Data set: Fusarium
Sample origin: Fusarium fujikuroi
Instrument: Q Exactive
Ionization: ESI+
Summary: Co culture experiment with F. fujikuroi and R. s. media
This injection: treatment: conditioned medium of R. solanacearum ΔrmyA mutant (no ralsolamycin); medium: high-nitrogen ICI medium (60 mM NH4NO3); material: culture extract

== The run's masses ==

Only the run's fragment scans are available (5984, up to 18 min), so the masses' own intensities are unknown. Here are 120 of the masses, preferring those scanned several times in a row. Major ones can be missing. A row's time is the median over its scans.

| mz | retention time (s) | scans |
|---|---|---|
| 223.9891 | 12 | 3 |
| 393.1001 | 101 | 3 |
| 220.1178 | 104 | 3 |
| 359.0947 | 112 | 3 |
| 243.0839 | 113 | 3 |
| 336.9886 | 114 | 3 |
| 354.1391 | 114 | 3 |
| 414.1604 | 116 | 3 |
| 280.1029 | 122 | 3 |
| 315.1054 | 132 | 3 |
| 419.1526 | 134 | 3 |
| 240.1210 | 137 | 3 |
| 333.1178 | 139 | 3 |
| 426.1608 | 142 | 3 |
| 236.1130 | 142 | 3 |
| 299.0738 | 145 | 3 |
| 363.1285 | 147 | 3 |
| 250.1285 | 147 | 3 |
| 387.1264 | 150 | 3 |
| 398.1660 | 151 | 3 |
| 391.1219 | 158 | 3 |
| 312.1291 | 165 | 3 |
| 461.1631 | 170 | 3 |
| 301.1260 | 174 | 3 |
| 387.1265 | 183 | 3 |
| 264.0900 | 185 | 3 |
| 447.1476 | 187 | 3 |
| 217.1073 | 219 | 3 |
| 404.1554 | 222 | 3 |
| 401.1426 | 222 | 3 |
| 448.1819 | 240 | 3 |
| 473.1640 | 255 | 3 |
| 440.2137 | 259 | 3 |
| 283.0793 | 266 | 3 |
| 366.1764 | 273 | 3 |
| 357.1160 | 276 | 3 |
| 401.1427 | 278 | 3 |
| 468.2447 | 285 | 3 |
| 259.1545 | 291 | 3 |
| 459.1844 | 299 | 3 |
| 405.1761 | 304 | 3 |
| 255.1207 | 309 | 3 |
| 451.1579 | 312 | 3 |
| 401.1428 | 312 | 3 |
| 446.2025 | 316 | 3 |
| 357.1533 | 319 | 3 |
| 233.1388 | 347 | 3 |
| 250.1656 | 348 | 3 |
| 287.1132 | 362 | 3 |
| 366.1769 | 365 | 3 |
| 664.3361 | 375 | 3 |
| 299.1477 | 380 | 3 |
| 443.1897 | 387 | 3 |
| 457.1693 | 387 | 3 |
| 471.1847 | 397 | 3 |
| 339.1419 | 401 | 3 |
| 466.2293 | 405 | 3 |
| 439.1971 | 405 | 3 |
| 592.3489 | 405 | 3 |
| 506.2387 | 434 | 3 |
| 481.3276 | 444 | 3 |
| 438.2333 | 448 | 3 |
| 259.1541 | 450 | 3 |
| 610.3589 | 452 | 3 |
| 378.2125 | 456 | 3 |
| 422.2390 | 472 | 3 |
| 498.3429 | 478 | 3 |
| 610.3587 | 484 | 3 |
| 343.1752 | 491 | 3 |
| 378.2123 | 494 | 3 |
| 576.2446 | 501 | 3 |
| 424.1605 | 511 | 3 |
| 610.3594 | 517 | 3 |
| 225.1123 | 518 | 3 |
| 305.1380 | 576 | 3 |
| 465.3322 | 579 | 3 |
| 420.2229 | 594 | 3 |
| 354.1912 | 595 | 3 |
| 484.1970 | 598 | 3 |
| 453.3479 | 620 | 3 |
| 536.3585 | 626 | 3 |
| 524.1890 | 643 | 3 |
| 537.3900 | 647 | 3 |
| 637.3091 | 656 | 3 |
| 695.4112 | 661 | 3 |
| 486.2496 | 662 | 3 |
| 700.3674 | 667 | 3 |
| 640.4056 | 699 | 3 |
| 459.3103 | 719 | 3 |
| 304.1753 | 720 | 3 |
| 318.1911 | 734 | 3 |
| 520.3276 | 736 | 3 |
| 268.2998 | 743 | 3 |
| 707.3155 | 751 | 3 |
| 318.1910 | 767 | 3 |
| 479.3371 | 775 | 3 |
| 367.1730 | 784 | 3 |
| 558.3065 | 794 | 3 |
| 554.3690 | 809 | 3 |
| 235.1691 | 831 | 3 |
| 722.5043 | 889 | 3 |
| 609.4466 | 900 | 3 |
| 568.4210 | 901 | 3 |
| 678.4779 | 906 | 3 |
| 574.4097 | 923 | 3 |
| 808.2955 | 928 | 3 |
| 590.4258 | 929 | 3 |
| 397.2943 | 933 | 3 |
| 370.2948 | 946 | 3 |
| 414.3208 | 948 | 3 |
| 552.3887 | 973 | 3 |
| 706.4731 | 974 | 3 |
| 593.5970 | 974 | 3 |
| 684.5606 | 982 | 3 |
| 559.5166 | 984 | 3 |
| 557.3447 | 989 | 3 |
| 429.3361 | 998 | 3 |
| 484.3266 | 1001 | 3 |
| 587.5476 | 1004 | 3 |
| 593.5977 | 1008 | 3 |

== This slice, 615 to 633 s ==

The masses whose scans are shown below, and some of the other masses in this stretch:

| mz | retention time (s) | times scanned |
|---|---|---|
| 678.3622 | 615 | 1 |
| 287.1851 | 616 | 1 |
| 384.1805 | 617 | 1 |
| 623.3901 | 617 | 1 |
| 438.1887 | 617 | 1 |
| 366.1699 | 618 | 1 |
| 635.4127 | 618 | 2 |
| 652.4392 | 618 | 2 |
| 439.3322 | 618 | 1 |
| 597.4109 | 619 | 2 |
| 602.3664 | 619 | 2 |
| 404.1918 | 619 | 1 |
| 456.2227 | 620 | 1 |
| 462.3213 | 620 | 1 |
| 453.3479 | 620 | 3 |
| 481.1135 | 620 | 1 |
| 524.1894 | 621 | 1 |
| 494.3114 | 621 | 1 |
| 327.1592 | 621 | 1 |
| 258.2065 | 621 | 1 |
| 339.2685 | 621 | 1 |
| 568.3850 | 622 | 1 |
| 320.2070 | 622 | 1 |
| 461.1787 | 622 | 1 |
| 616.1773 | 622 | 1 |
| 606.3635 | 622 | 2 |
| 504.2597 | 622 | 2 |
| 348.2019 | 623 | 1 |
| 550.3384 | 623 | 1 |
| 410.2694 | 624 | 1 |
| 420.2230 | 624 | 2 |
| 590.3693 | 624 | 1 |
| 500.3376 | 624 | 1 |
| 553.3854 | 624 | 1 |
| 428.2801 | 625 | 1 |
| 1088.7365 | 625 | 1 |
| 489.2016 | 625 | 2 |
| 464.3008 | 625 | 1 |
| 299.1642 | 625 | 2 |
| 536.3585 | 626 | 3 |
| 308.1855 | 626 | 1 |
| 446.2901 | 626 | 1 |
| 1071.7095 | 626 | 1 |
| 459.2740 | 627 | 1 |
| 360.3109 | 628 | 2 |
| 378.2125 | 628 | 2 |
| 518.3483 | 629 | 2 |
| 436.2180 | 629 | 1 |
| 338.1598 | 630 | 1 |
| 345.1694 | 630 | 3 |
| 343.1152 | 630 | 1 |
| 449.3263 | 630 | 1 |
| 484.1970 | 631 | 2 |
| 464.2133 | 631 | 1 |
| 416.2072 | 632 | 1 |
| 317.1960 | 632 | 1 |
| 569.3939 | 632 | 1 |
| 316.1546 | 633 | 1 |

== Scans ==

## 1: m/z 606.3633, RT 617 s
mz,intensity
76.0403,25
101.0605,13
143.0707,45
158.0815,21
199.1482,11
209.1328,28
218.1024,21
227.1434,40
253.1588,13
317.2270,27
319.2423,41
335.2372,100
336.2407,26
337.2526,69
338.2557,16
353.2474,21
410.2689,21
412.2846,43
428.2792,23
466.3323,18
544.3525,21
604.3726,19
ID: Ion C33H52NO9+, likely [M+H]+ of C33H51NO9; structure open. Class: Steroids and steroid derivatives.
Peak formulas, by exact mass:
  m/z 466.3323 C30H44NO3+ (C3H8O6 lost)
  m/z 412.2846 C26H38NO3+ (C7H14O6 lost)
  m/z 410.2689 C26H36NO3+ (C7H16O6 lost)
  m/z 353.2474 C24H33O2+
  m/z 337.2526 C24H33O+
  m/z 335.2372 C24H31O+
  m/z 319.2423 C24H31+
  m/z 317.2270 C24H29+
  m/z 253.1588 C18H21O+
  m/z 227.1434 C16H19O+
  m/z 218.1024 C9H16NO5+
  m/z 209.1328 C16H17+
  m/z 199.1482 C15H19+
  m/z 158.0815 C7H12NO3+
  m/z 101.0605 C5H9O2+
  m/z 76.0403 C2H6NO2+

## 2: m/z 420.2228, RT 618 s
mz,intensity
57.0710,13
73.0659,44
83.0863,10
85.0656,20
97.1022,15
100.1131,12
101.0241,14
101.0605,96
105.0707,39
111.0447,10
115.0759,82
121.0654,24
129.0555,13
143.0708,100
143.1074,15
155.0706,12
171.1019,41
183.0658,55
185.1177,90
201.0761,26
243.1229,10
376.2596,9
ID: Ion formula probably C19H34NO9+.
Peak formulas, by exact mass:
  m/z 243.1229 C12H19O5+ (C7H15NO4 lost)
  m/z 201.0761 C9H13O5+
  m/z 185.1177 C10H17O3+
  m/z 183.0658 C9H11O4+
  m/z 171.1019 C9H15O3+
  m/z 155.0706 C8H11O3+
  m/z 143.1074 C8H15O2+
  m/z 129.0555 C6H9O3+
  m/z 121.0654 C8H9O+
  m/z 115.0759 C6H11O2+
  m/z 111.0447 C6H7O2+
  m/z 105.0707 C8H9+
  m/z 101.0605 C5H9O2+
  m/z 101.0241 C4H5O3+
  m/z 100.1131 C6H14N+
  m/z 97.1022 C7H13+
  m/z 85.0656 C5H9O+
  m/z 83.0863 C6H11+
  m/z 73.0659 C4H9O+
  m/z 57.0710 C4H9+

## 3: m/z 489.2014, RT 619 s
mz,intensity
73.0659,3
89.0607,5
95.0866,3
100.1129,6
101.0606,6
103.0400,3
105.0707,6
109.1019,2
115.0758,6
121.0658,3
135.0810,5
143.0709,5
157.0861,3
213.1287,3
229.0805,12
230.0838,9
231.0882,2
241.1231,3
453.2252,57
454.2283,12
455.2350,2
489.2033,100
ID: Ion C25H35ClNaO6+, likely [M+Na]+ of C25H35ClO6; structure open. Class: Benzene and substituted derivatives.
Candidates for C25H35ClO6 [M+Na]+, with the chance of each:
  CC(C)(c1ccc(OCC(O)CO)cc1)c1ccc(OCC(O)COCCCCCl)cc1 (in silico), p=12%
  CC(C)(c1ccc(OCC(O)CCl)cc1)c1ccc(OCC(O)COCCCCO)cc1, p=11%
  not listed, p=77%
Peak formulas, by exact mass:
  m/z 489.2033 precursor
  m/z 453.2252 C25H34NaO6+ (HCl lost)
  m/z 241.1231 C16H17O2+
  m/z 213.1287 C15H17O+
  m/z 157.0861 C8H13O3+
  m/z 135.0810 C9H11O+
  m/z 121.0658 C8H9O+
  m/z 115.0758 C6H11O2+
  m/z 105.0707 C8H9+
  m/z 103.0400 C4H7O3+
  m/z 101.0606 C5H9O2+
  m/z 95.0866 C7H11+
  m/z 73.0659 C4H9O+

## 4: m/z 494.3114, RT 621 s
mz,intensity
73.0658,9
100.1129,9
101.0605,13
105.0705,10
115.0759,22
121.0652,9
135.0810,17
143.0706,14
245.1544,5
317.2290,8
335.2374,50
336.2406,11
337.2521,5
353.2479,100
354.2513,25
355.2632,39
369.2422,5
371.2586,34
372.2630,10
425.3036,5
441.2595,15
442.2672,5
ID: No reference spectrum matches. Candidate ion formulas, none certain: C27H44NO7+ 0.57. If C27H44NO7+: peaks explained: 371.2586 C24H35O3+, 369.2422 C24H33O3+, 355.2632 C24H35O2+, 353.2479 C24H33O2+, 337.2521 C24H33O+, 335.2374 C24H31O+, 317.2290 C24H29+, 245.1544 C16H21O2+, 135.0810 C9H11O+, 121.0652 C8H9O+, 115.0759 C6H11O2+, 105.0705 C8H9+, 101.0605 C5H9O2+, 100.1129 C6H14N+, 73.0658 C4H9O+.

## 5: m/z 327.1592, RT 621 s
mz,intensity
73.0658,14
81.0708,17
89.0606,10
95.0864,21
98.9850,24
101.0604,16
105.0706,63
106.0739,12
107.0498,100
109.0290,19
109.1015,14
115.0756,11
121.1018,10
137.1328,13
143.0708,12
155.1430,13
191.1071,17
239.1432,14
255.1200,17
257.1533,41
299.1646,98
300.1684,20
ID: The ion is C20H23O4+.
Peak formulas, by exact mass:
  m/z 299.1646 C19H23O3+ (CO lost)
  m/z 257.1533 C17H21O2+ (C3H2O2 lost)
  m/z 239.1432 C17H19O+ (C3H4O3 lost)
  m/z 191.1071 C12H15O2+ (C8H8O2 lost)
  m/z 137.1328 C10H17+ (C10H6O4 lost)
  m/z 121.1018 C9H13+
  m/z 115.0756 C6H11O2+
  m/z 109.1015 C8H13+
  m/z 109.0290 C6H5O2+
  m/z 107.0498 C7H7O+
  m/z 105.0706 C8H9+
  m/z 101.0604 C5H9O2+
  m/z 95.0864 C7H11+
  m/z 81.0708 C6H9+
  m/z 73.0658 C4H9O+

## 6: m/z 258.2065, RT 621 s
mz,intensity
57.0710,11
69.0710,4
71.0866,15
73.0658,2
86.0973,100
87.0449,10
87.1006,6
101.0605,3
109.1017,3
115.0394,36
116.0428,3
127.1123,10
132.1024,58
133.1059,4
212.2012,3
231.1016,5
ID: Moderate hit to Leu-C8:0, CCCCCCCC(=O)NC(CC(C)C)C(=O)O; C14H27NO3 as [M+H]+. The formula is firmer than the structure.
Peak formulas, by exact mass:
  m/z 212.2012 C13H26NO+ (CH2O2 lost)
  m/z 132.1024 C6H14NO2+ (C8H14O lost)
  m/z 127.1123 C8H15O+ (C6H13NO2 lost)
  m/z 109.1017 C8H13+ (C6H15NO3 lost)
  m/z 86.0973 C5H12N+ (C9H16O3 lost)
  m/z 69.0710 C5H9+ (C9H19NO3 lost)
  m/z 57.0710 C4H9+

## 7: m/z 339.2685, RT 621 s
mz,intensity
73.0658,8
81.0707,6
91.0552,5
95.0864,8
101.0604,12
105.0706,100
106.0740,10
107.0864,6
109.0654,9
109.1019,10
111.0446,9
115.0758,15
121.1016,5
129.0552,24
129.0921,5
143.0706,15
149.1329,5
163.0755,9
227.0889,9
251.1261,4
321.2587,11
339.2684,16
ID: Ion formula probably C24H35O+. May be an in-source fragment.
Peak formulas, by exact mass:
  m/z 339.2684 precursor
  m/z 321.2587 C24H33+ (H2O lost)
  m/z 149.1329 C11H17+ (C13H18O lost)
  m/z 121.1016 C9H13+
  m/z 109.1019 C8H13+
  m/z 109.0654 C7H9O+
  m/z 107.0864 C8H11+
  m/z 105.0706 C8H9+
  m/z 95.0864 C7H11+
  m/z 91.0552 C7H7+
  m/z 81.0707 C6H9+
  m/z 73.0658 C4H9O+

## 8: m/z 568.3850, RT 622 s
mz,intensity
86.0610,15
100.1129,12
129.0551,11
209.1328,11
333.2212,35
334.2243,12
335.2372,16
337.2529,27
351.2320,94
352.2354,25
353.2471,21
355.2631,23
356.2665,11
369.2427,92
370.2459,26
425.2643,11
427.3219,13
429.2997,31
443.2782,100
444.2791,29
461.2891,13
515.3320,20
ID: Ion formula probably C32H50N5O4+.
Peak formulas, by exact mass:
  m/z 443.2782 C25H37N3O4+•
  m/z 429.2997 C27H41O4+ (C5H9N5 lost)
  m/z 427.3219 C28H43O3+ (C4H7N5O lost)
  m/z 369.2427 C24H33O3+ (C8H17N5O lost)
  m/z 337.2529 C24H33O+
  m/z 335.2372 C24H31O+
  m/z 209.1328 C16H17+
  m/z 129.0551 C6H9O3+
  m/z 100.1129 C6H14N+
  m/z 86.0610 C4H8NO+

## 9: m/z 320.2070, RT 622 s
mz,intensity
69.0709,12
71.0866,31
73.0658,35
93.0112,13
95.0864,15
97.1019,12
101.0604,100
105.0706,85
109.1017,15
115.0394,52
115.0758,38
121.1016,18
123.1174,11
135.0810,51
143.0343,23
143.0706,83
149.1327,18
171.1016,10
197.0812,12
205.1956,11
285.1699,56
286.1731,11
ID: Ion C15H30NO6+, likely [M+NH4]+ of C15H26O6; structure open.
Peak formulas, by exact mass:
  m/z 285.1699 C15H25O5+ (H2O + NH3 lost)
  m/z 171.1016 C9H15O3+ (C6H15NO3 lost)
  m/z 149.1327 C11H17+
  m/z 143.0343 C6H7O4+
  m/z 135.0810 C9H11O+
  m/z 123.1174 C9H15+ (C6H15NO6 lost)
  m/z 121.1016 C9H13+
  m/z 115.0758 C6H11O2+
  m/z 115.0394 C5H7O3+
  m/z 109.1017 C8H13+
  m/z 105.0706 C8H9+
  m/z 101.0604 C5H9O2+
  m/z 97.1019 C7H13+
  m/z 95.0864 C7H11+
  m/z 73.0658 C4H9O+
  m/z 71.0866 C5H11+
  m/z 69.0709 C5H9+

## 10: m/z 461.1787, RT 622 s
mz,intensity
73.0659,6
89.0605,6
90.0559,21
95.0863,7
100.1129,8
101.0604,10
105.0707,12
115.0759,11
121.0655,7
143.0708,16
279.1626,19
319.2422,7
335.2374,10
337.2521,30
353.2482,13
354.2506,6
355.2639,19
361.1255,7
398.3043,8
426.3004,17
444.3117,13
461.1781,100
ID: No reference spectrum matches. No formula scored well. Small ions: 121.0655 C8H9O+, 105.0707 C8H9+, 101.0604 C5H9O2+, 100.1129 C6H14N+, 95.0863 C7H11+, 90.0559 C3H8NO2+, 89.0605 C4H9O2+, 73.0659 C4H9O+. Often a marker: 89.0605 (polyethylene glycol unit); isomers are possible.

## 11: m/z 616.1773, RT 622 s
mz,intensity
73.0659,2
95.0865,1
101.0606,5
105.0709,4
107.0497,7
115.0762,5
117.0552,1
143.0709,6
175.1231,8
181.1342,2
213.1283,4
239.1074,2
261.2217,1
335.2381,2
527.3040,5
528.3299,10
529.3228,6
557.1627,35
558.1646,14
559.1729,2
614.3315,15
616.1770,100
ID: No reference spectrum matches. No formula scored well. Small ions: 115.0762 C6H11O2+, 105.0709 C8H9+, 101.0606 C5H9O2+, 73.0659 C4H9O+.

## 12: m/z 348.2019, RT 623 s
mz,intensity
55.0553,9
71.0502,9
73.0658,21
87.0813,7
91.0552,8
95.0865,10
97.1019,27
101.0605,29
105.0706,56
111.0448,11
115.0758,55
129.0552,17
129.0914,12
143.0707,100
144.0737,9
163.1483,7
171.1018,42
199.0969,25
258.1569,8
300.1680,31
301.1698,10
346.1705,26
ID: Ion C16H30NO7+, likely [M+NH4]+ of C16H26O7; structure open.
Peak formulas, by exact mass:
  m/z 199.0969 C10H15O4+ (C6H15NO3 lost)
  m/z 171.1018 C9H15O3+ (C7H15NO4 lost)
  m/z 163.1483 C12H19+ (C4H11NO7 lost)
  m/z 129.0914 C7H13O2+
  m/z 129.0552 C6H9O3+
  m/z 115.0758 C6H11O2+
  m/z 111.0448 C6H7O2+
  m/z 105.0706 C8H9+
  m/z 101.0605 C5H9O2+
  m/z 97.1019 C7H13+
  m/z 95.0865 C7H11+
  m/z 91.0552 C7H7+
  m/z 87.0813 C5H11O+
  m/z 73.0658 C4H9O+
  m/z 71.0502 C4H7O+
  m/z 55.0553 C4H7+

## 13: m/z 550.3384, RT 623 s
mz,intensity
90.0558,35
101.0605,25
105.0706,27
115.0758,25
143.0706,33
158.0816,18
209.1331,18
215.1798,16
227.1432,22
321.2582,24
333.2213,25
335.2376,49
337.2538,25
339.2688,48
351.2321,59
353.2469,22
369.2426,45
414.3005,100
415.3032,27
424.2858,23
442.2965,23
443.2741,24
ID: Ion C30H48NO8+, likely [M+H]+ of C30H47NO8; structure open. Class: Steroids and steroid derivatives. This scan alone may not settle the call.
Candidates for C30H47NO8 [M+H]+, with the chance of each:
  CC(CCC(=O)NCC(=O)O)C1CCC2C3CCC4CC(OC(=O)CCC(=O)O)CCC4(C)C3CC(O)C12C (in silico), p=14%
  not listed, p=86%
Peak formulas, by exact mass:
  m/z 442.2965 C27H40NO4+ (C3H8O4 lost)
  m/z 424.2858 C27H38NO3+
  m/z 414.3005 C26H40NO3+ (C4H8O5 lost)
  m/z 369.2426 C24H33O3+ (C6H15NO5 lost)
  m/z 353.2469 C24H33O2+ (C6H15NO6 lost)
  m/z 339.2688 C24H35O+
  m/z 337.2538 C24H33O+
  m/z 321.2582 C24H33+
  m/z 227.1432 C16H19O+
  m/z 215.1798 C16H23+
  m/z 209.1331 C16H17+
  m/z 158.0816 C7H12NO3+
  m/z 115.0758 C6H11O2+
  m/z 105.0706 C8H9+
  m/z 101.0605 C5H9O2+
  m/z 90.0558 C3H8NO2+

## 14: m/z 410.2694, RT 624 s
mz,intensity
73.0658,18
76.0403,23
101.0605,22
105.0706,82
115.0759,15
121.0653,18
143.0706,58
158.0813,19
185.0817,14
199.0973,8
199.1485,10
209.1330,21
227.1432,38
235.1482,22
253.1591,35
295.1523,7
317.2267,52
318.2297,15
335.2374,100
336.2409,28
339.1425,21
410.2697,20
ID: The ion is C26H36NO3+. This ion alone may not settle the call.
Peak formulas, by exact mass:
  m/z 410.2697 precursor
  m/z 335.2374 C24H31O+ (C2H5NO2 lost)
  m/z 317.2267 C24H29+ (C2H7NO3 lost)
  m/z 253.1591 C18H21O+ (C8H15NO2 lost)
  m/z 235.1482 C18H19+ (C8H17NO3 lost)
  m/z 227.1432 C16H19O+ (C10H17NO2 lost)
  m/z 209.1330 C16H17+
  m/z 199.1485 C15H19+
  m/z 158.0813 C7H12NO3+
  m/z 121.0653 C8H9O+
  m/z 115.0759 C6H11O2+
  m/z 105.0706 C8H9+
  m/z 101.0605 C5H9O2+
  m/z 76.0403 C2H6NO2+
  m/z 73.0658 C4H9O+

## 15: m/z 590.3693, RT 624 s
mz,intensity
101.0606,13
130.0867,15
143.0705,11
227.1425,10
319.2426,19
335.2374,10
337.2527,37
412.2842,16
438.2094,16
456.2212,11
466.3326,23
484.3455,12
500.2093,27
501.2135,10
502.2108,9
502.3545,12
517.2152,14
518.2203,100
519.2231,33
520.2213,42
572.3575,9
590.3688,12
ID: Ion formula probably C33H52NO8+. Much of the strong signal is not assigned to this ion.

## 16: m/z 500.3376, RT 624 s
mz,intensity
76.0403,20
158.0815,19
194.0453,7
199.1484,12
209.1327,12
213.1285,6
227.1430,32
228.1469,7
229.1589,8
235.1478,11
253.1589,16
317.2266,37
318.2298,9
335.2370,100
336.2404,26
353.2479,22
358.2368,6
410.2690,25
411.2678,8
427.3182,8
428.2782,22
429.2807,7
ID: Ion formula probably C30H46NO5+. This scan alone may not settle the call.
Peak formulas, by exact mass:
  m/z 411.2678 C30H35O+
  m/z 410.2690 C26H36NO3+ (C4H10O2 lost)
  m/z 358.2368 C22H32NO3+ (C8H14O2 lost)
  m/z 353.2479 C24H33O2+ (C6H13NO3 lost)
  m/z 335.2370 C24H31O+ (C6H15NO4 lost)
  m/z 253.1589 C18H21O+
  m/z 235.1478 C18H19+
  m/z 229.1589 C16H21O+
  m/z 227.1430 C16H19O+
  m/z 213.1285 C15H17O+
  m/z 209.1327 C16H17+
  m/z 199.1484 C15H19+
  m/z 194.0453 C9H8NO4+
  m/z 158.0815 C7H12NO3+
  m/z 76.0403 C2H6NO2+

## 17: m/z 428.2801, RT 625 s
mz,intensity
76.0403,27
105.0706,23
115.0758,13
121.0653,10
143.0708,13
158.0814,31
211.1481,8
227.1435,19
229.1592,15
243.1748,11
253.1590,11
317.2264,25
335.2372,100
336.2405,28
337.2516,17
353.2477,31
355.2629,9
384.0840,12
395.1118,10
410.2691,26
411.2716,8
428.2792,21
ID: The ion is C26H38NO4+. Class: Steroids and steroid derivatives.
Peak formulas, by exact mass:
  m/z 428.2792 precursor
  m/z 410.2691 C26H36NO3+ (H2O lost)
  m/z 355.2629 C24H35O2+ (C2H3NO2 lost)
  m/z 353.2477 C24H33O2+ (C2H5NO2 lost)
  m/z 335.2372 C24H31O+ (C2H7NO3 lost)
  m/z 317.2264 C24H29+
  m/z 253.1590 C18H21O+ (C8H17NO3 lost)
  m/z 243.1748 C17H23O+ (C9H15NO3 lost)
  m/z 229.1592 C16H21O+ (C10H17NO3 lost)
  m/z 227.1435 C16H19O+
  m/z 211.1481 C16H19+
  m/z 158.0814 C7H12NO3+
  m/z 121.0653 C8H9O+
  m/z 115.0758 C6H11O2+
  m/z 105.0706 C8H9+
  m/z 76.0403 C2H6NO2+

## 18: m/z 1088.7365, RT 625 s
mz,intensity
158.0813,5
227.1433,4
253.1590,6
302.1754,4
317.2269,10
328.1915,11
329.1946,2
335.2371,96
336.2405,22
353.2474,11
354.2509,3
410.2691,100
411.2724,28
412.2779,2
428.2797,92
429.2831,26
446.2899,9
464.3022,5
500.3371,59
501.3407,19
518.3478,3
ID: Ion formula probably C60H102N3O14+. This ion alone may not settle the call.
Peak formulas, by exact mass:
  m/z 464.3022 C26H42NO6+
  m/z 335.2371 C24H31O+
  m/z 328.1915 C20H26NO3+
  m/z 317.2269 C24H29+
  m/z 253.1590 C18H21O+
  m/z 227.1433 C16H19O+
  m/z 158.0813 C7H12NO3+

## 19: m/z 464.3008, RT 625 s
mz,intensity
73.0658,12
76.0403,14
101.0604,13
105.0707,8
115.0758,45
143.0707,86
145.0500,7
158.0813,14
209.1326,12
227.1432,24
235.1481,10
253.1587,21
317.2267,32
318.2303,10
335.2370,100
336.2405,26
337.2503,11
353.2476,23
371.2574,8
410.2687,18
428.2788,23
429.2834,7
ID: Ion C26H42NO6+, likely [M+H]+ of C26H41NO6; structure open.
Candidates for C26H41NO6 [M+H]+, with the chance of each:
  7-oxo-glycodeoxycholate, CC(CCC(=O)NCC(=O)O)C1CCC2C3C(=O)CC4CC(O)CCC4(C)C3CC(O)C12C, p=36%
  not listed, p=64%
Peak formulas, by exact mass:
  m/z 428.2788 C26H38NO4+ (2 H2O lost)
  m/z 410.2687 C26H36NO3+ (3 H2O lost)
  m/z 371.2574 C24H35O3+ (C2H7NO3 lost)
  m/z 353.2476 C24H33O2+
  m/z 335.2370 C24H31O+
  m/z 317.2267 C24H29+
  m/z 253.1587 C18H21O+
  m/z 235.1481 C18H19+
  m/z 227.1432 C16H19O+
  m/z 209.1326 C16H17+
  m/z 158.0813 C7H12NO3+
  m/z 145.0500 C6H9O4+
  m/z 115.0758 C6H11O2+
  m/z 105.0707 C8H9+
  m/z 101.0604 C5H9O2+
  m/z 76.0403 C2H6NO2+
  m/z 73.0658 C4H9O+

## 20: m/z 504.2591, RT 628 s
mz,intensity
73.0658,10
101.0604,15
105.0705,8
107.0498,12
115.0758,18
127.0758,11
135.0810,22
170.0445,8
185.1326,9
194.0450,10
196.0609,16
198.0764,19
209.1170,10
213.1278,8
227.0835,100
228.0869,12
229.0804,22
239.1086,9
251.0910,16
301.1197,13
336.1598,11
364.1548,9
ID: Ion C27H38NO8+, likely [M+H]+ of C27H37NO8; structure open.
Peak formulas, by exact mass:
  m/z 336.1598 C18H24O6+•
  m/z 251.0910 C13H15O5+
  m/z 239.1086 C16H15O2+
  m/z 213.1278 C15H17O+
  m/z 209.1170 C12H17O3+
  m/z 198.0764 C9H12NO4+
  m/z 196.0609 C9H10NO4+
  m/z 194.0450 C9H8NO4+
  m/z 185.1326 C14H17+
  m/z 170.0445 C7H8NO4+
  m/z 135.0810 C9H11O+
  m/z 127.0758 C7H11O2+
  m/z 115.0758 C6H11O2+
  m/z 107.0498 C7H7O+
  m/z 105.0705 C8H9+
  m/z 101.0604 C5H9O2+
  m/z 73.0658 C4H9O+

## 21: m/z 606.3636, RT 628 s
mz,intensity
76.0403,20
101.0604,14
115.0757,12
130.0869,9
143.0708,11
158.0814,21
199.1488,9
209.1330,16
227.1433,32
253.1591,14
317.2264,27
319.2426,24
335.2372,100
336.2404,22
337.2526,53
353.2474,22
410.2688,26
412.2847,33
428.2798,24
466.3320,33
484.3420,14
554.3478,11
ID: Ion C33H52NO9+, likely [M+H]+ of C33H51NO9; structure open. Class: Steroids and steroid derivatives.
Peak formulas, by exact mass:
  m/z 484.3420 C30H46NO4+ (C3H6O5 lost)
  m/z 466.3320 C30H44NO3+ (C3H8O6 lost)
  m/z 428.2798 C26H38NO4+ (C7H14O5 lost)
  m/z 412.2847 C26H38NO3+ (C7H14O6 lost)
  m/z 410.2688 C26H36NO3+ (C7H16O6 lost)
  m/z 353.2474 C24H33O2+
  m/z 337.2526 C24H33O+
  m/z 335.2372 C24H31O+
  m/z 319.2426 C24H31+
  m/z 317.2264 C24H29+
  m/z 253.1591 C18H21O+
  m/z 227.1433 C16H19O+
  m/z 209.1330 C16H17+
  m/z 199.1488 C15H19+
  m/z 158.0814 C7H12NO3+
  m/z 130.0869 C6H12NO2+
  m/z 115.0757 C6H11O2+
  m/z 101.0604 C5H9O2+
  m/z 76.0403 C2H6NO2+

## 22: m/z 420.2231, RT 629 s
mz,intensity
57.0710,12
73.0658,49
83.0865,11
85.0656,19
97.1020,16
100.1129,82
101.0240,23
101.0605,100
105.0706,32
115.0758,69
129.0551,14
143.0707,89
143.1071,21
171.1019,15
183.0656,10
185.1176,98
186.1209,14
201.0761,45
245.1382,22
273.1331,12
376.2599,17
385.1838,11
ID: Ion formula probably C19H34NO9+.
Peak formulas, by exact mass:
  m/z 273.1331 C13H21O6+ (C6H13NO3 lost)
  m/z 245.1382 C12H21O5+ (C7H13NO4 lost)
  m/z 201.0761 C9H13O5+
  m/z 185.1176 C10H17O3+
  m/z 183.0656 C9H11O4+
  m/z 171.1019 C9H15O3+
  m/z 143.1071 C8H15O2+
  m/z 129.0551 C6H9O3+
  m/z 115.0758 C6H11O2+
  m/z 105.0706 C8H9+
  m/z 101.0605 C5H9O2+
  m/z 101.0240 C4H5O3+
  m/z 100.1129 C6H14N+
  m/z 97.1020 C7H13+
  m/z 85.0656 C5H9O+
  m/z 83.0865 C6H11+
  m/z 73.0658 C4H9O+
  m/z 57.0710 C4H9+

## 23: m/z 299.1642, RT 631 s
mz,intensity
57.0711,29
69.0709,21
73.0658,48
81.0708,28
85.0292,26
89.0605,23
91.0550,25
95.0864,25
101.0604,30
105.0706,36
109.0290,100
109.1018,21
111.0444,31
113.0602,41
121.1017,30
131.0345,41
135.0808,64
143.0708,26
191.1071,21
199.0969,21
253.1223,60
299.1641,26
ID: Ion formula probably C19H23O3+.
Peak formulas, by exact mass:
  m/z 299.1641 precursor
  m/z 253.1223 C17H17O2+ (C2H6O lost)
  m/z 191.1071 C12H15O2+ (C7H8O lost)
  m/z 135.0808 C9H11O+ (C10H12O2 lost)
  m/z 121.1017 C9H13+ (C10H10O3 lost)
  m/z 113.0602 C6H9O2+ (C13H14O lost)
  m/z 111.0444 C6H7O2+ (C13H16O lost)
  m/z 109.1018 C8H13+ (C11H10O3 lost)
  m/z 109.0290 C6H5O2+ (C13H18O lost)
  m/z 105.0706 C8H9+ (C11H14O3 lost)
  m/z 101.0604 C5H9O2+ (C14H14O lost)
  m/z 95.0864 C7H11+
  m/z 91.0550 C7H7+
  m/z 85.0292 C4H5O2+
  m/z 81.0708 C6H9+
  m/z 73.0658 C4H9O+
  m/z 69.0709 C5H9+
  m/z 57.0711 C4H9+

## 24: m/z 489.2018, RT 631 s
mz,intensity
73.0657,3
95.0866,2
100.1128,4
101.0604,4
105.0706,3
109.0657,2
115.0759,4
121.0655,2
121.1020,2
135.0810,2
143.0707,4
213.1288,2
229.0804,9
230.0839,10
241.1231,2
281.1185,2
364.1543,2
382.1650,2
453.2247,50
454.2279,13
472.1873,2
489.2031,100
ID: Ion C25H35ClNaO6+, likely [M+Na]+ of C25H35ClO6; structure open. Class: Benzene and substituted derivatives.
Candidates for C25H35ClO6 [M+Na]+, with the chance of each:
  CC(C)(c1ccc(OCC(O)CO)cc1)c1ccc(OCC(O)COCCCCCl)cc1 (in silico), p=12%
  CC(C)(c1ccc(OCC(O)CCl)cc1)c1ccc(OCC(O)COCCCCO)cc1, p=11%
  not listed, p=77%
Peak formulas, by exact mass:
  m/z 489.2031 precursor
  m/z 453.2247 C25H34NaO6+ (HCl lost)
  m/z 241.1231 C16H17O2+
  m/z 135.0810 C9H11O+
  m/z 115.0759 C6H11O2+
  m/z 105.0706 C8H9+
  m/z 101.0604 C5H9O2+
  m/z 73.0657 C4H9O+

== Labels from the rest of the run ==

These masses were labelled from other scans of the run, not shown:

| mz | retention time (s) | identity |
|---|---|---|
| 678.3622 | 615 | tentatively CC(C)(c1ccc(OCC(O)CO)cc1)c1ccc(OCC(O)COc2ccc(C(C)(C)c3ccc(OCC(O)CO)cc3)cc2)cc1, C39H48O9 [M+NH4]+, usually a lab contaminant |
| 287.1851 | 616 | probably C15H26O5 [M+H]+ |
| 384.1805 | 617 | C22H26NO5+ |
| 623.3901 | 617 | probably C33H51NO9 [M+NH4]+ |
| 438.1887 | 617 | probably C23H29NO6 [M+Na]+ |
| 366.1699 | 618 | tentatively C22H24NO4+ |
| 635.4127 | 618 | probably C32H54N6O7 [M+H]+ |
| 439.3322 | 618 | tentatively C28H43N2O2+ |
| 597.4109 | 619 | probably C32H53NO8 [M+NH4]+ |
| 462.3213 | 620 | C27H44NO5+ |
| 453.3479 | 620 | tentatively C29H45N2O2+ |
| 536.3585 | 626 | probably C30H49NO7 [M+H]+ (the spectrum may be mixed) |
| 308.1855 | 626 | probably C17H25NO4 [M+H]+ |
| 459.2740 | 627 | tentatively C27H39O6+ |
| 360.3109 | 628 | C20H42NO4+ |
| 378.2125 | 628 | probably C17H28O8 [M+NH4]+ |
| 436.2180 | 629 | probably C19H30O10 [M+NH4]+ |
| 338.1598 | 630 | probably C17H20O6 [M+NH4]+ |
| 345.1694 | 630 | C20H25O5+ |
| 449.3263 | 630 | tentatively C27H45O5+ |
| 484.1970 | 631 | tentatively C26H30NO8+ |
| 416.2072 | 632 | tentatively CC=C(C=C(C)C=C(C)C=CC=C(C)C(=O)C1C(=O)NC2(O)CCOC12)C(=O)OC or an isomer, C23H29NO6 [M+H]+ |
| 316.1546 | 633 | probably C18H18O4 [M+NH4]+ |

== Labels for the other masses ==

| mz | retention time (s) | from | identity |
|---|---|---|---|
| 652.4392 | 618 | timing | probably [M+NH4]+ of the molecule that gives 635.4127 (C32H54N6O7) |
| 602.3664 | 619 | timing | probably [M+Na]+ of the molecule that gives 597.4109 (C32H53NO8) |
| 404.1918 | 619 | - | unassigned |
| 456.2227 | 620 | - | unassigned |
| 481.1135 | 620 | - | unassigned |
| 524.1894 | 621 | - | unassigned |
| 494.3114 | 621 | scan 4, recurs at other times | unassigned (perhaps background, or a peak's tail) |
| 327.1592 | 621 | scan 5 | C20H23O4+ |
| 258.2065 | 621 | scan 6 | tentatively Leu-C8:0 or an isomer, C14H27NO3 [M+H]+ |
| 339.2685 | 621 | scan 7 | tentatively C24H35O+ |
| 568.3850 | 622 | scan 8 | tentatively C32H50N5O4+ |
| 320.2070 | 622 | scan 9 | probably C15H26O6 [M+NH4]+ |
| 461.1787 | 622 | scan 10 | unassigned |
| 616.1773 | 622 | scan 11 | unassigned |
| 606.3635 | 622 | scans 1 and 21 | probably C33H51NO9 [M+H]+ |
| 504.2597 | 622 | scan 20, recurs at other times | probably C27H37NO8 [M+H]+ (perhaps background, or a peak's tail) |
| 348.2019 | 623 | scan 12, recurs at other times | probably C16H26O7 [M+NH4]+ (perhaps background, or a peak's tail) |
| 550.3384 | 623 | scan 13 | probably C30H47NO8 [M+H]+ |
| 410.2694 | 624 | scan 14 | probably C26H36NO3+ |
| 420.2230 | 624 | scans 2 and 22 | tentatively C19H34NO9+ |
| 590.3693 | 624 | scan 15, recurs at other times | tentatively C33H52NO8+ (the spectrum may be mixed) (perhaps background, or a peak's tail) |
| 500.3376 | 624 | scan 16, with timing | probably [M+H-2H2O]+ of the molecule that gives 536.3585 (C30H49NO7) |
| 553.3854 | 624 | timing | probably [M+NH4]+ of the molecule that gives 536.3585 (C30H49NO7) |
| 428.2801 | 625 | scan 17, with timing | probably [M+H-2H2O]+ of the molecule that gives 464.3008 (C26H41NO6) |
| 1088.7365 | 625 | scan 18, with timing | probably [2M+NH4]+ of the molecule that gives 536.3585 (C30H49NO7) |
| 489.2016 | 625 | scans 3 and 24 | probably C25H35ClO6 [M+Na]+ |
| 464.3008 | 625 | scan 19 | probably C26H41NO6 [M+H]+ |
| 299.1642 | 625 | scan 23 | tentatively C19H23O3+ |
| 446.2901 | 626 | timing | probably [M+H-H2O]+ of the molecule that gives 464.3008 (C26H41NO6) |
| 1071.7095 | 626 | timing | probably [2M+H]+ of the molecule that gives 536.3585 (C30H49NO7) |
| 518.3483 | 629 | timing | probably [M+H-H2O]+ of the molecule that gives 536.3585 (C30H49NO7) |
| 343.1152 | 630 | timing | probably [M+Na]+ of the molecule that gives 338.1598 (C17H20O6) |
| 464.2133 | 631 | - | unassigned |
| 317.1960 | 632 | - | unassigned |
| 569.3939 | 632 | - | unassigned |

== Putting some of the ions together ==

- At 618 s, 2 masses probably come from one molecule, C32H54N6O7: 635.4127 [M+H]+ and 652.4392 [M+NH4]+.
- At 619 s, 2 masses probably come from one molecule, C32H53NO8: 597.4109 [M+NH4]+ and 602.3664 [M+Na]+.
- At 625 s, 3 masses probably come from one molecule, C26H41NO6: 464.3008 [M+H]+, 446.2901 [M+H-H2O]+ and 428.2801 [M+H-2H2O]+.
- At 626 s, 6 masses probably come from one molecule, C30H49NO7: 536.3585 [M+H]+, 553.3854 [M+NH4]+, 518.3483 [M+H-H2O]+, 500.3376 [M+H-2H2O]+, 1071.7095 [2M+H]+ and 1088.7365 [2M+NH4]+.
- At 630 s, 2 masses probably come from one molecule, C17H20O6: 338.1598 [M+NH4]+ and 343.1152 [M+Na]+.